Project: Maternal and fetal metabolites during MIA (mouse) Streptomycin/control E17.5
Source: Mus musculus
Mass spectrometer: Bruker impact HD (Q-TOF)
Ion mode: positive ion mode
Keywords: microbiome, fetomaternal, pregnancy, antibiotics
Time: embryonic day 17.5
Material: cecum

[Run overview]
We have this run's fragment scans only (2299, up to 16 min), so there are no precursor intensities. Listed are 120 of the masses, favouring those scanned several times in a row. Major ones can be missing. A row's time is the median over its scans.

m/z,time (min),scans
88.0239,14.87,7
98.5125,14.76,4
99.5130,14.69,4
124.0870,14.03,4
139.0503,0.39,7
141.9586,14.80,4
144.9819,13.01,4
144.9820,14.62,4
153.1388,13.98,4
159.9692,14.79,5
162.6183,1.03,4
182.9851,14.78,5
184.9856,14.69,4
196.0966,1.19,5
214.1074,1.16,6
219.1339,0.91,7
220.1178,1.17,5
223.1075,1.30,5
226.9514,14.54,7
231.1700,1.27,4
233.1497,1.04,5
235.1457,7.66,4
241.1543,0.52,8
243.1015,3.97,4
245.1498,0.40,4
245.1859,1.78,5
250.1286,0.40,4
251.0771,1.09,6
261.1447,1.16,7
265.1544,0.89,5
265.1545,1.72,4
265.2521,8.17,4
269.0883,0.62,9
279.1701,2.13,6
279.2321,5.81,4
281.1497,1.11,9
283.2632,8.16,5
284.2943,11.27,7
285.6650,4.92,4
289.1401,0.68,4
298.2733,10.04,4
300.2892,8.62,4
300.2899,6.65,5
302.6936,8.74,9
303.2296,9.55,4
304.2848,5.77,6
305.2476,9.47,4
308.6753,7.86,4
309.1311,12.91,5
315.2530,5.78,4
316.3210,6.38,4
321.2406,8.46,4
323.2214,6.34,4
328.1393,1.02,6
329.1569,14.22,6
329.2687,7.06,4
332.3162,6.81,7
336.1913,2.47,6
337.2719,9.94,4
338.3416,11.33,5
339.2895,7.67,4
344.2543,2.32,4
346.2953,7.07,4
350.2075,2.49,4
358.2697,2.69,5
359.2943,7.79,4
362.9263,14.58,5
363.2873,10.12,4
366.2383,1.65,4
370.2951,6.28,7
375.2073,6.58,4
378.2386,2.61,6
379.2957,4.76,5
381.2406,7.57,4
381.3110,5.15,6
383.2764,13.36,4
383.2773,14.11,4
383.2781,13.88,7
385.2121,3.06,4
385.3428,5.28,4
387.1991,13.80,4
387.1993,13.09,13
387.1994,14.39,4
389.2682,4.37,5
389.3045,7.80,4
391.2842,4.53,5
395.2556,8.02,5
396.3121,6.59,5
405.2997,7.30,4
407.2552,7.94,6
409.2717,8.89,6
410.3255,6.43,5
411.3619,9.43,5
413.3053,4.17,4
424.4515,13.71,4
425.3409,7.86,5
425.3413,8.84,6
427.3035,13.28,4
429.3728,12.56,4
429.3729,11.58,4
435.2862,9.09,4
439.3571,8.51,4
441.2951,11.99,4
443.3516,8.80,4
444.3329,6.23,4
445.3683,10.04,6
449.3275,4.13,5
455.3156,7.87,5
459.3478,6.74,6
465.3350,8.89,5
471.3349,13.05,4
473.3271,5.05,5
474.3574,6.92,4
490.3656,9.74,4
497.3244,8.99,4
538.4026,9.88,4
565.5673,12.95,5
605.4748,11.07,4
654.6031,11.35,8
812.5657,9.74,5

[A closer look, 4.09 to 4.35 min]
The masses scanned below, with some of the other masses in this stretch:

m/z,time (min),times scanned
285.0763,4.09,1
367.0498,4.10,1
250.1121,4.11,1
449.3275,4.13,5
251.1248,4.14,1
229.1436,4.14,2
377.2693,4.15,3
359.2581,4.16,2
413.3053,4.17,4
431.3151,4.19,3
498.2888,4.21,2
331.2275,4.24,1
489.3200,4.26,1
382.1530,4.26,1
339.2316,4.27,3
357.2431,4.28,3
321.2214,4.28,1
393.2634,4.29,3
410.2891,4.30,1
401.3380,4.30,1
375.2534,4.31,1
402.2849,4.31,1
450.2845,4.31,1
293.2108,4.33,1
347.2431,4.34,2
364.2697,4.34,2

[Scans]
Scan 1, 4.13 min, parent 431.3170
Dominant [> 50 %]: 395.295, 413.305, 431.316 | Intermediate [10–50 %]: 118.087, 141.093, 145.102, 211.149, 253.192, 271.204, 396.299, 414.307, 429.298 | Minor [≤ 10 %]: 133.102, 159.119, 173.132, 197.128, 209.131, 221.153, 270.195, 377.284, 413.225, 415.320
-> Ion formula C27H43O4+; adduct and structure open. Estimated probability 1.00.
Peaks: m/z 133.102 C10H13+ | m/z 145.102 C11H13+ | m/z 173.132 C13H17+ | m/z 209.131 C16H17+ | m/z 211.149 C16H19+ | m/z 221.153 C14H21O2+ | m/z 271.204 C19H27O+ | m/z 377.284 C27H37O+ (loss of 3 H2O) | m/z 395.295 C27H39O2+ (loss of 2 H2O) | m/z 413.305 C27H41O3+ (loss of H2O) | m/z 431.316 C27H43O4+ (precursor)

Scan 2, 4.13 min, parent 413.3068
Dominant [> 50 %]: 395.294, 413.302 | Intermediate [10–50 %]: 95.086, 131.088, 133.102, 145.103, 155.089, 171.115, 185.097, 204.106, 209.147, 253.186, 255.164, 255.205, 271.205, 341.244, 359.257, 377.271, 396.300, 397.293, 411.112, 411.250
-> Ion C27H41O3+, likely [M+H]+ of C27H40O3; structure open.

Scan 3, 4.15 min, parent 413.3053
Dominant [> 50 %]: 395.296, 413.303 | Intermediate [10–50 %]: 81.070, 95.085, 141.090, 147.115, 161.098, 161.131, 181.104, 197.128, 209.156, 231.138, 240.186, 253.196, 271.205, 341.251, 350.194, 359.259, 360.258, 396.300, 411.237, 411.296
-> Ion formula C27H41O3+; adduct and structure open.

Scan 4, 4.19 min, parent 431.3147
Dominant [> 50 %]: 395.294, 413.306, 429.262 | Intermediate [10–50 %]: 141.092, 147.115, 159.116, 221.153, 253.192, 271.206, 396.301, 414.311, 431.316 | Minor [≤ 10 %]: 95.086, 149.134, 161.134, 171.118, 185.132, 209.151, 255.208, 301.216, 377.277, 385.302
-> Ion formula C27H43O4+; adduct and structure open. Estimated probability 0.91.
Peaks: m/z 95.086 C7H11+ | m/z 141.092 C8H13O2+ | m/z 149.134 C11H17+ | m/z 159.116 C12H15+ | m/z 161.134 C12H17+ | m/z 171.118 C13H15+ | m/z 185.132 C14H17+ | m/z 221.153 C14H21O2+ | m/z 271.206 C19H27O+ | m/z 301.216 C20H29O2+ | m/z 395.294 C27H39O2+ (loss of 2 H2O) | m/z 413.306 C27H41O3+ (loss of H2O) | m/z 431.316 C27H43O4+ (precursor)

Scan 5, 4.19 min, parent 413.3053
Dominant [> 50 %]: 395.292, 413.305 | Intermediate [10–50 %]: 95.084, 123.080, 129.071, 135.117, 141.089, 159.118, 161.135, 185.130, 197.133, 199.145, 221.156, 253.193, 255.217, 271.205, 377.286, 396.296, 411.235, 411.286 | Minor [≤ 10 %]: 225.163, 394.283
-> Ion formula C27H41O3+; adduct and structure open. Estimated probability 1.00.
Chance of each structure for C27H40O3 [M+H]+: Calcipotriol, C=C1C(=CC=C2CCCC3(C)C2CCC3C(C)C=CC(O)C2CC2)CC(O)CC1O, p=0.17 | other, p=0.83
Peaks: m/z 123.080 C8H11O+ | m/z 129.071 C10H9+ | m/z 135.117 C10H15+ | m/z 159.118 C12H15+ | m/z 197.133 C15H17+ | m/z 225.163 C17H21+ | m/z 253.193 C19H25+ | m/z 271.205 C19H27O+ | m/z 377.286 C27H37O+ (loss of 2 H2O) | m/z 395.292 C27H39O2+ (loss of H2O) | m/z 413.305 C27H41O3+ (precursor)

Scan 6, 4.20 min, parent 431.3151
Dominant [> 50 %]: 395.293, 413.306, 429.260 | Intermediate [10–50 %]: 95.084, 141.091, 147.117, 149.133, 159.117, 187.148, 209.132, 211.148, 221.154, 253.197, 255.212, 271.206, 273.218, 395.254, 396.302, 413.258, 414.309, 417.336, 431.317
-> Ion formula C27H43O4+; adduct and structure open. Estimated probability 0.97. Class: Steroids and steroid derivatives.
Peaks: m/z 95.084 C7H11+ | m/z 141.091 C8H13O2+ | m/z 147.117 C11H15+ | m/z 149.133 C11H17+ | m/z 159.117 C12H15+ | m/z 187.148 C14H19+ | m/z 209.132 C16H17+ | m/z 211.148 C16H19+ | m/z 221.154 C14H21O2+ | m/z 253.197 C19H25+ | m/z 255.212 C19H27+ | m/z 271.206 C19H27O+ | m/z 395.293 C27H39O2+ (loss of 2 H2O) | m/z 413.306 C27H41O3+ (loss of H2O) | m/z 431.317 C27H43O4+ (precursor)

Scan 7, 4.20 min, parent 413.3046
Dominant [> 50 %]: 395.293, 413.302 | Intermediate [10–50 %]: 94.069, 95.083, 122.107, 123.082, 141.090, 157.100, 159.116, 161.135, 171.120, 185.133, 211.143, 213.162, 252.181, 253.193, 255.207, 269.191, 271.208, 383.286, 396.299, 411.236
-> Ion formula C27H41O3+; adduct and structure open.

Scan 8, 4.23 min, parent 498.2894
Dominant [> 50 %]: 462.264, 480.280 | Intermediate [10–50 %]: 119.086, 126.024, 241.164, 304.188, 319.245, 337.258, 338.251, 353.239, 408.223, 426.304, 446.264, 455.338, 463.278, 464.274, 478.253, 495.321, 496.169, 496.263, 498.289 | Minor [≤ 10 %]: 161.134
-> Ion formula C26H44NO6S+; adduct and structure open. Estimated probability 0.99.
Peaks: m/z 119.086 C9H11+ | m/z 241.164 C14H25OS+ | m/z 408.223 C22H34NO4S+ (loss of C4H10O2) | m/z 426.304 C24H44NO3S+ (loss of C2O3) | m/z 462.264 C26H40NO4S+ (loss of 2 H2O) | m/z 480.280 C26H42NO5S+ (loss of H2O) | m/z 498.289 C26H44NO6S+ (precursor)

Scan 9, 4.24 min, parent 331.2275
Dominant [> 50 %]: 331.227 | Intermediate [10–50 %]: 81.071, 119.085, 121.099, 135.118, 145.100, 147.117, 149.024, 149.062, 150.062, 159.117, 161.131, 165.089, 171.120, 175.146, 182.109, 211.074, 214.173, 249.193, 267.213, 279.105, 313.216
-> Ion formula C21H31O3+; adduct and structure open.

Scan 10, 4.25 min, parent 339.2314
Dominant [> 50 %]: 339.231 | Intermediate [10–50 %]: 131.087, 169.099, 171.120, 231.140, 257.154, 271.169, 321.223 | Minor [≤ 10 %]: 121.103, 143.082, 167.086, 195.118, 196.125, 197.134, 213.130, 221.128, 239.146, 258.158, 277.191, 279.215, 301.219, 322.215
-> Ion formula C23H31O2+; adduct and structure open. This ion alone may not settle the call. Estimated probability 0.90.
Peaks: m/z 131.087 C10H11+ | m/z 167.086 C13H11+ | m/z 195.118 C15H15+ | m/z 197.134 C15H17+ | m/z 231.140 C15H19O2+ | m/z 257.154 C17H21O2+ (loss of C6H10) | m/z 271.169 C18H23O2+ (loss of C5H8) | m/z 321.223 C23H29O+ (loss of H2O) | m/z 339.231 C23H31O2+ (precursor)

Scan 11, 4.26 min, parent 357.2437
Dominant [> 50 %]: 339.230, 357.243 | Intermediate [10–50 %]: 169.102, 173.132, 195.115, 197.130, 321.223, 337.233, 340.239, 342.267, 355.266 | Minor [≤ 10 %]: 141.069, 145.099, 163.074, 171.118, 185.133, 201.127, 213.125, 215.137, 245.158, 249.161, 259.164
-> Ion formula C23H33O3+; adduct and structure open. Estimated probability 0.99.
Chance of each structure: Digitoxigenin, CC12CCC(O)CC1CCC1C2CCC2(C)C(C3=CC(=O)OC3)CCC12O as [M+H-H2O]+, p=0.07 | beta-Anhydroepidigitoxigenin, CC12CCC3C(CCC4CC(O)CCC43C)C1=CCC2C1=CC(=O)OC1 as [M+H]+, p=0.05 | other, p=0.88
Peaks: m/z 141.069 C11H9+ | m/z 163.074 C10H11O2+ | m/z 169.102 C13H13+ | m/z 171.118 C13H15+ | m/z 173.132 C13H17+ | m/z 185.133 C14H17+ | m/z 201.127 C14H17O+ | m/z 321.223 C23H29O+ (loss of 2 H2O) | m/z 339.230 C23H31O2+ (loss of H2O) | m/z 357.243 C23H33O3+ (precursor)

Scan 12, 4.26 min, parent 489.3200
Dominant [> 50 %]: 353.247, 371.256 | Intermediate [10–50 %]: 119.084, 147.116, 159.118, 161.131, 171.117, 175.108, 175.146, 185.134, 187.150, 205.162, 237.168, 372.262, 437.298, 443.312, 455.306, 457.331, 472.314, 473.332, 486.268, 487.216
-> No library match. Formula: undetermined. Neutral losses: CH2O2 to 443.312. Small ions: 159.118 C12H15+.

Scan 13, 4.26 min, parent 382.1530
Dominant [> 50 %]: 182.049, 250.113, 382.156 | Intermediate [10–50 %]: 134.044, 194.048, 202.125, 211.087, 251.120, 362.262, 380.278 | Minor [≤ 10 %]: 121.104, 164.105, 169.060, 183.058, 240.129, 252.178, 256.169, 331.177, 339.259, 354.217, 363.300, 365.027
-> Ion C16H24N5O4S+, likely [M+H]+ of C16H23N5O4S; structure open. Estimated probability 0.75.
Chance of each structure for C16H23N5O4S [M+H]+: CSc1nc(NCC=C(C)C)c2ncn(C3OC(CO)C(O)C3O)c2n1, p=0.44 | C=C(C)CCNc1nc(SC)nc2c1ncn2C1OC(CO)C(O)C1O, p=0.06 | CSc1nc2c(NCC=C(C)C)ncnc2n1C1OC(CO)C(O)C1O, p=0.03 | other, p=0.47
Peaks: m/z 134.044 C4H8NO4+ | m/z 169.060 C7H9N2O3+ | m/z 183.058 C8H11N2OS+ | m/z 202.125 C10H20NOS+ | m/z 240.129 C10H18N5S+ | m/z 250.113 C11H16N5S+ | m/z 382.156 C16H24N5O4S+ (precursor)

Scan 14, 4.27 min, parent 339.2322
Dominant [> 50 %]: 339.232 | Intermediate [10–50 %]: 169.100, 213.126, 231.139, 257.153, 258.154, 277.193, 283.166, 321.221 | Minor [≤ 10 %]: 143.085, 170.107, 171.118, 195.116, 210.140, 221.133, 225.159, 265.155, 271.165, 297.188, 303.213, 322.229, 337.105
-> Ion formula C23H31O2+; adduct and structure open. Estimated probability 0.99.
Peaks: m/z 143.085 C11H11+ | m/z 169.100 C13H13+ | m/z 195.116 C15H15+ | m/z 213.126 C15H17O+ | m/z 221.133 C17H17+ | m/z 231.139 C15H19O2+ | m/z 257.153 C17H21O2+ (loss of C6H10) | m/z 277.193 C21H25+ (loss of C2H6O2) | m/z 303.213 C23H27+ (loss of 2 H2O) | m/z 321.221 C23H29O+ (loss of H2O) | m/z 339.232 C23H31O2+ (precursor)

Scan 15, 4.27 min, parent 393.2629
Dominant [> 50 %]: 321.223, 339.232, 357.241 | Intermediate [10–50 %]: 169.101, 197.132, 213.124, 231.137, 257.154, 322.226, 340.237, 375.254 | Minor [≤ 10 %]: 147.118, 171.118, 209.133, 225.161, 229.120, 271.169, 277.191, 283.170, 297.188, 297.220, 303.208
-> [M+H]+ of C23H36O5; a weak lead is CC(CC(=O)O)C1CCC2C3C(=O)CC4CC(O)CCC4(C)C3CC(O)C12C or something close to it. Estimated probability 0.50.
Chance of each structure for C23H36O5 [M+H]+: CC(CC(=O)O)C1CCC2C3C(=O)CC4CC(O)CCC4(C)C3CC(O)C12C, p=0.40 | 20,22-dihydrodigoxigenin, CC12CCC(O)CC1CCC1C2CC(O)C2(C)C(C3COC(=O)C3)CCC12O, p=0.06 | other, p=0.54
Peaks: m/z 147.118 C11H15+ | m/z 169.101 C13H13+ | m/z 171.118 C13H15+ | m/z 197.132 C15H17+ | m/z 209.133 C16H17+ | m/z 231.137 C15H19O2+ | m/z 297.220 C21H29O+ | m/z 321.223 C23H29O+ | m/z 339.232 C23H31O2+ (loss of 3 H2O) | m/z 357.241 C23H33O3+ (loss of 2 H2O) | m/z 375.254 C23H35O4+ (loss of H2O)

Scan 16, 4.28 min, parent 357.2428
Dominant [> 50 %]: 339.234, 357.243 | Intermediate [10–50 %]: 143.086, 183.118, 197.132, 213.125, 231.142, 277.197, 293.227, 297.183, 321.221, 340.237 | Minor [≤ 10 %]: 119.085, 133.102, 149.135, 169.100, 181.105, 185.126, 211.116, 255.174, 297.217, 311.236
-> Elutes with scan 15, and the two masses fit one molecule, C23H36O5, as [M+H]+ there and [M+H-2H2O]+ here. The ion is then C23H33O3+.
Peaks: m/z 119.085 C9H11+ | m/z 133.102 C10H13+ | m/z 143.086 C11H11+ | m/z 169.100 C13H13+ | m/z 183.118 C14H15+ | m/z 197.132 C15H17+ | m/z 255.174 C18H23O+ | m/z 277.197 C21H25+ | m/z 293.227 C22H29+ (loss of CH2O2 + H2O) | m/z 297.183 C20H25O2+ (loss of C3H8O) | m/z 311.236 C22H31O+ (loss of CH2O2) | m/z 321.221 C23H29O+ (loss of 2 H2O) | m/z 339.234 C23H31O2+ (loss of H2O) | m/z 357.243 C23H33O3+ (precursor)

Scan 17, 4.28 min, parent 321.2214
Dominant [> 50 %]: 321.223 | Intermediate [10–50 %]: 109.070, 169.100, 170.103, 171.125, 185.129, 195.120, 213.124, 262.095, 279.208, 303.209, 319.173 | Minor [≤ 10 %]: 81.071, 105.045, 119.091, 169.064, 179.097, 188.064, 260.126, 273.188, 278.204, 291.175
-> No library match. Formula: undetermined. Small ions: 105.045 C6H5N2+.

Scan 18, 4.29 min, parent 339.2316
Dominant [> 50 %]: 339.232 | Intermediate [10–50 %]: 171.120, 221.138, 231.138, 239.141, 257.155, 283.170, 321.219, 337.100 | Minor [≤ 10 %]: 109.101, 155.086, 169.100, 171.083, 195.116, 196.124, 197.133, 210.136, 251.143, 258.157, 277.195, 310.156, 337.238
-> Best ion formula, uncertain: C23H31O2+. Estimated probability 0.83.
Peaks: m/z 109.101 C8H13+ | m/z 155.086 C12H11+ | m/z 169.100 C13H13+ | m/z 195.116 C15H15+ | m/z 197.133 C15H17+ | m/z 231.138 C15H19O2+ | m/z 239.141 C17H19O+ | m/z 251.143 C18H19O+ (loss of C5H12O) | m/z 257.155 C17H21O2+ (loss of C6H10) | m/z 277.195 C21H25+ (loss of C2H6O2) | m/z 283.170 C19H23O2+ (loss of C4H8) | m/z 321.219 C23H29O+ (loss of H2O) | m/z 339.232 C23H31O2+ (precursor)

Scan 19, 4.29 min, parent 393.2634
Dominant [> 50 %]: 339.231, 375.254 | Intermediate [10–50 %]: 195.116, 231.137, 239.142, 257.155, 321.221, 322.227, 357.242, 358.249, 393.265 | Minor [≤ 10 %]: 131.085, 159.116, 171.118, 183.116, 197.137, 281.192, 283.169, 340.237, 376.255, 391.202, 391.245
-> Ion C23H37O5+, likely [M+H]+ of C23H36O5; structure open. Estimated probability 0.93. Class: Steroids and steroid derivatives.
Chance of each structure for C23H36O5 [M+H]+: CC(CC(=O)O)C1CCC2C3C(=O)CC4CC(O)CCC4(C)C3CC(O)C12C, p=0.40 | 20,22-dihydrodigoxigenin, CC12CCC(O)CC1CCC1C2CC(O)C2(C)C(C3COC(=O)C3)CCC12O, p=0.06 | other, p=0.54
Peaks: m/z 131.085 C10H11+ | m/z 159.116 C12H15+ | m/z 171.118 C13H15+ | m/z 183.116 C14H15+ | m/z 195.116 C15H15+ | m/z 231.137 C15H19O2+ | m/z 281.192 C20H25O+ | m/z 321.221 C23H29O+ | m/z 339.231 C23H31O2+ (loss of 3 H2O) | m/z 357.242 C23H33O3+ (loss of 2 H2O) | m/z 375.254 C23H35O4+ (loss of H2O) | m/z 393.265 C23H37O5+ (precursor)

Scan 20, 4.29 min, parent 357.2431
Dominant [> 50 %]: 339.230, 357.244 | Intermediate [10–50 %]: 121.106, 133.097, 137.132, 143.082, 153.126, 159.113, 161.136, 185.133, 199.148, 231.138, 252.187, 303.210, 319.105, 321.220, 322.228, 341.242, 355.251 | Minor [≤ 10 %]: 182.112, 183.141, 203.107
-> Comes out with scan 15, and together they fit one molecule, C23H36O5, as [M+H]+ there and [M+H-2H2O]+ here. So this ion is probably C23H33O3+.
Peaks: m/z 137.132 C10H17+ | m/z 185.133 C14H17+ | m/z 199.148 C15H19+ | m/z 203.107 C13H15O2+ | m/z 231.138 C15H19O2+ | m/z 303.210 C23H27+ (loss of 3 H2O) | m/z 321.220 C23H29O+ (loss of 2 H2O) | m/z 339.230 C23H31O2+ (loss of H2O) | m/z 357.244 C23H33O3+ (precursor)

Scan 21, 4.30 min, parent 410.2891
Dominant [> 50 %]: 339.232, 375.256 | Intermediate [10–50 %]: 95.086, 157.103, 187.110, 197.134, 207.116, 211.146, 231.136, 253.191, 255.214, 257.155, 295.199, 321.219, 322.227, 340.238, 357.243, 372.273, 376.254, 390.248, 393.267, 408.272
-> Appears at about the same time as scan 15, and the two masses fit one molecule, C23H36O5, as [M+H]+ there and [M+NH4]+ here. So this ion is probably C23H40NO5+.

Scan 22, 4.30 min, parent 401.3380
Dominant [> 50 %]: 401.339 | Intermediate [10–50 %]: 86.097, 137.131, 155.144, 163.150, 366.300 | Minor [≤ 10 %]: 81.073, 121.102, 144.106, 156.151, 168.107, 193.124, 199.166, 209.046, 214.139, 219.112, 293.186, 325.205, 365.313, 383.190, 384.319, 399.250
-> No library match. Formula: undetermined. Neutral losses: H2O + NH3 to 366.300. Small ions: 121.102 C9H13+, 86.097 C5H12N+.

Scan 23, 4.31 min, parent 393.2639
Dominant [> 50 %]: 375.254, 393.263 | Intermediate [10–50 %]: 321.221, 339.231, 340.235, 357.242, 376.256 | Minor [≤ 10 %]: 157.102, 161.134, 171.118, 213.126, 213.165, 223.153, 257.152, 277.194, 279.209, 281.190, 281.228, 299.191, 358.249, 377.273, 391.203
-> Ion formula C23H37O5+; adduct and structure open. Estimated probability 0.99.
Peaks: m/z 171.118 C13H15+ | m/z 213.165 C16H21+ | m/z 223.153 C10H23O5+ | m/z 279.209 C21H27+ | m/z 281.190 C20H25O+ | m/z 281.228 C21H29+ | m/z 321.221 C23H29O+ | m/z 339.231 C23H31O2+ (loss of 3 H2O) | m/z 357.242 C23H33O3+ (loss of 2 H2O) | m/z 375.254 C23H35O4+ (loss of H2O) | m/z 393.263 C23H37O5+ (precursor)

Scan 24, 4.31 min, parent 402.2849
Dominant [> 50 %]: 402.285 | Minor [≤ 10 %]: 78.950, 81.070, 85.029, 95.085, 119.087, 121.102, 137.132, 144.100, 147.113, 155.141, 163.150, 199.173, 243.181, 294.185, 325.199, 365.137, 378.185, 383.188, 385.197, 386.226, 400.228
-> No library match. Formula: undetermined. Small ions: 121.102 C9H13+, 85.029 C4H5O2+, 81.070 C6H9+.

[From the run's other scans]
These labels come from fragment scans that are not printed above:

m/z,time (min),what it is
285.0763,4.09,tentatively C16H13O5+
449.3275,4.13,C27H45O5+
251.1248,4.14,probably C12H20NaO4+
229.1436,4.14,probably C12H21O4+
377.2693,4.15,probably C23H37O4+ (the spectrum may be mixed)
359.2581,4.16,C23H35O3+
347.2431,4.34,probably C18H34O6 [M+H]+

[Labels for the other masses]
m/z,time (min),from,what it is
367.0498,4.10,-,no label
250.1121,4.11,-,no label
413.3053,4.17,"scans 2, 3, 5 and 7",probably C27H40O3 [M+H]+
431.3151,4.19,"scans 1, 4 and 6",C27H43O4+
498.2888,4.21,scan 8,C26H44NO6S+
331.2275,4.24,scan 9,probably C21H31O3+
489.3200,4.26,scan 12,no label
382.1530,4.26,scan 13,probably C16H23N5O4S [M+H]+
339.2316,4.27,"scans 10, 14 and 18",probably C23H31O2+
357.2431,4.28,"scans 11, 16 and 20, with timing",probably [M+H-2H2O]+ of the molecule that gives 393.2634 (C23H36O5)
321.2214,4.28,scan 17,no label
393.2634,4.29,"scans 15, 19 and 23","tentatively CC(CC(=O)O)C1CCC2C3C(=O)CC4CC(O)CCC4(C)C3CC(O)C12C or an isomer, C23H36O5 [M+H]+"
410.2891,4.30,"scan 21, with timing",probably [M+NH4]+ of the molecule that gives 393.2634 (C23H36O5)
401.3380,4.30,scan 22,no label
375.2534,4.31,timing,probably [M+H-H2O]+ of the molecule that gives 393.2634 (C23H36O5)
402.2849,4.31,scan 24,no label
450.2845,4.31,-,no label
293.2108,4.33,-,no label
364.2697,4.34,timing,probably [M+NH4]+ of the molecule that gives 347.2431 (C18H34O6)

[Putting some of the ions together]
- At 4.29 min, 4 masses probably come from one molecule, tentatively CC(CC(=O)O)C1CCC2C3C(=O)CC4CC(O)CCC4(C)C3CC(O)C12C or an isomer (C23H36O5): 393.2634 [M+H]+, 410.2891 [M+NH4]+, 375.2534 [M+H-H2O]+ and 357.2431 [M+H-2H2O]+.
- At 4.34 min, 2 masses probably come from one molecule, C18H34O6: 347.2431 [M+H]+ and 364.2697 [M+NH4]+.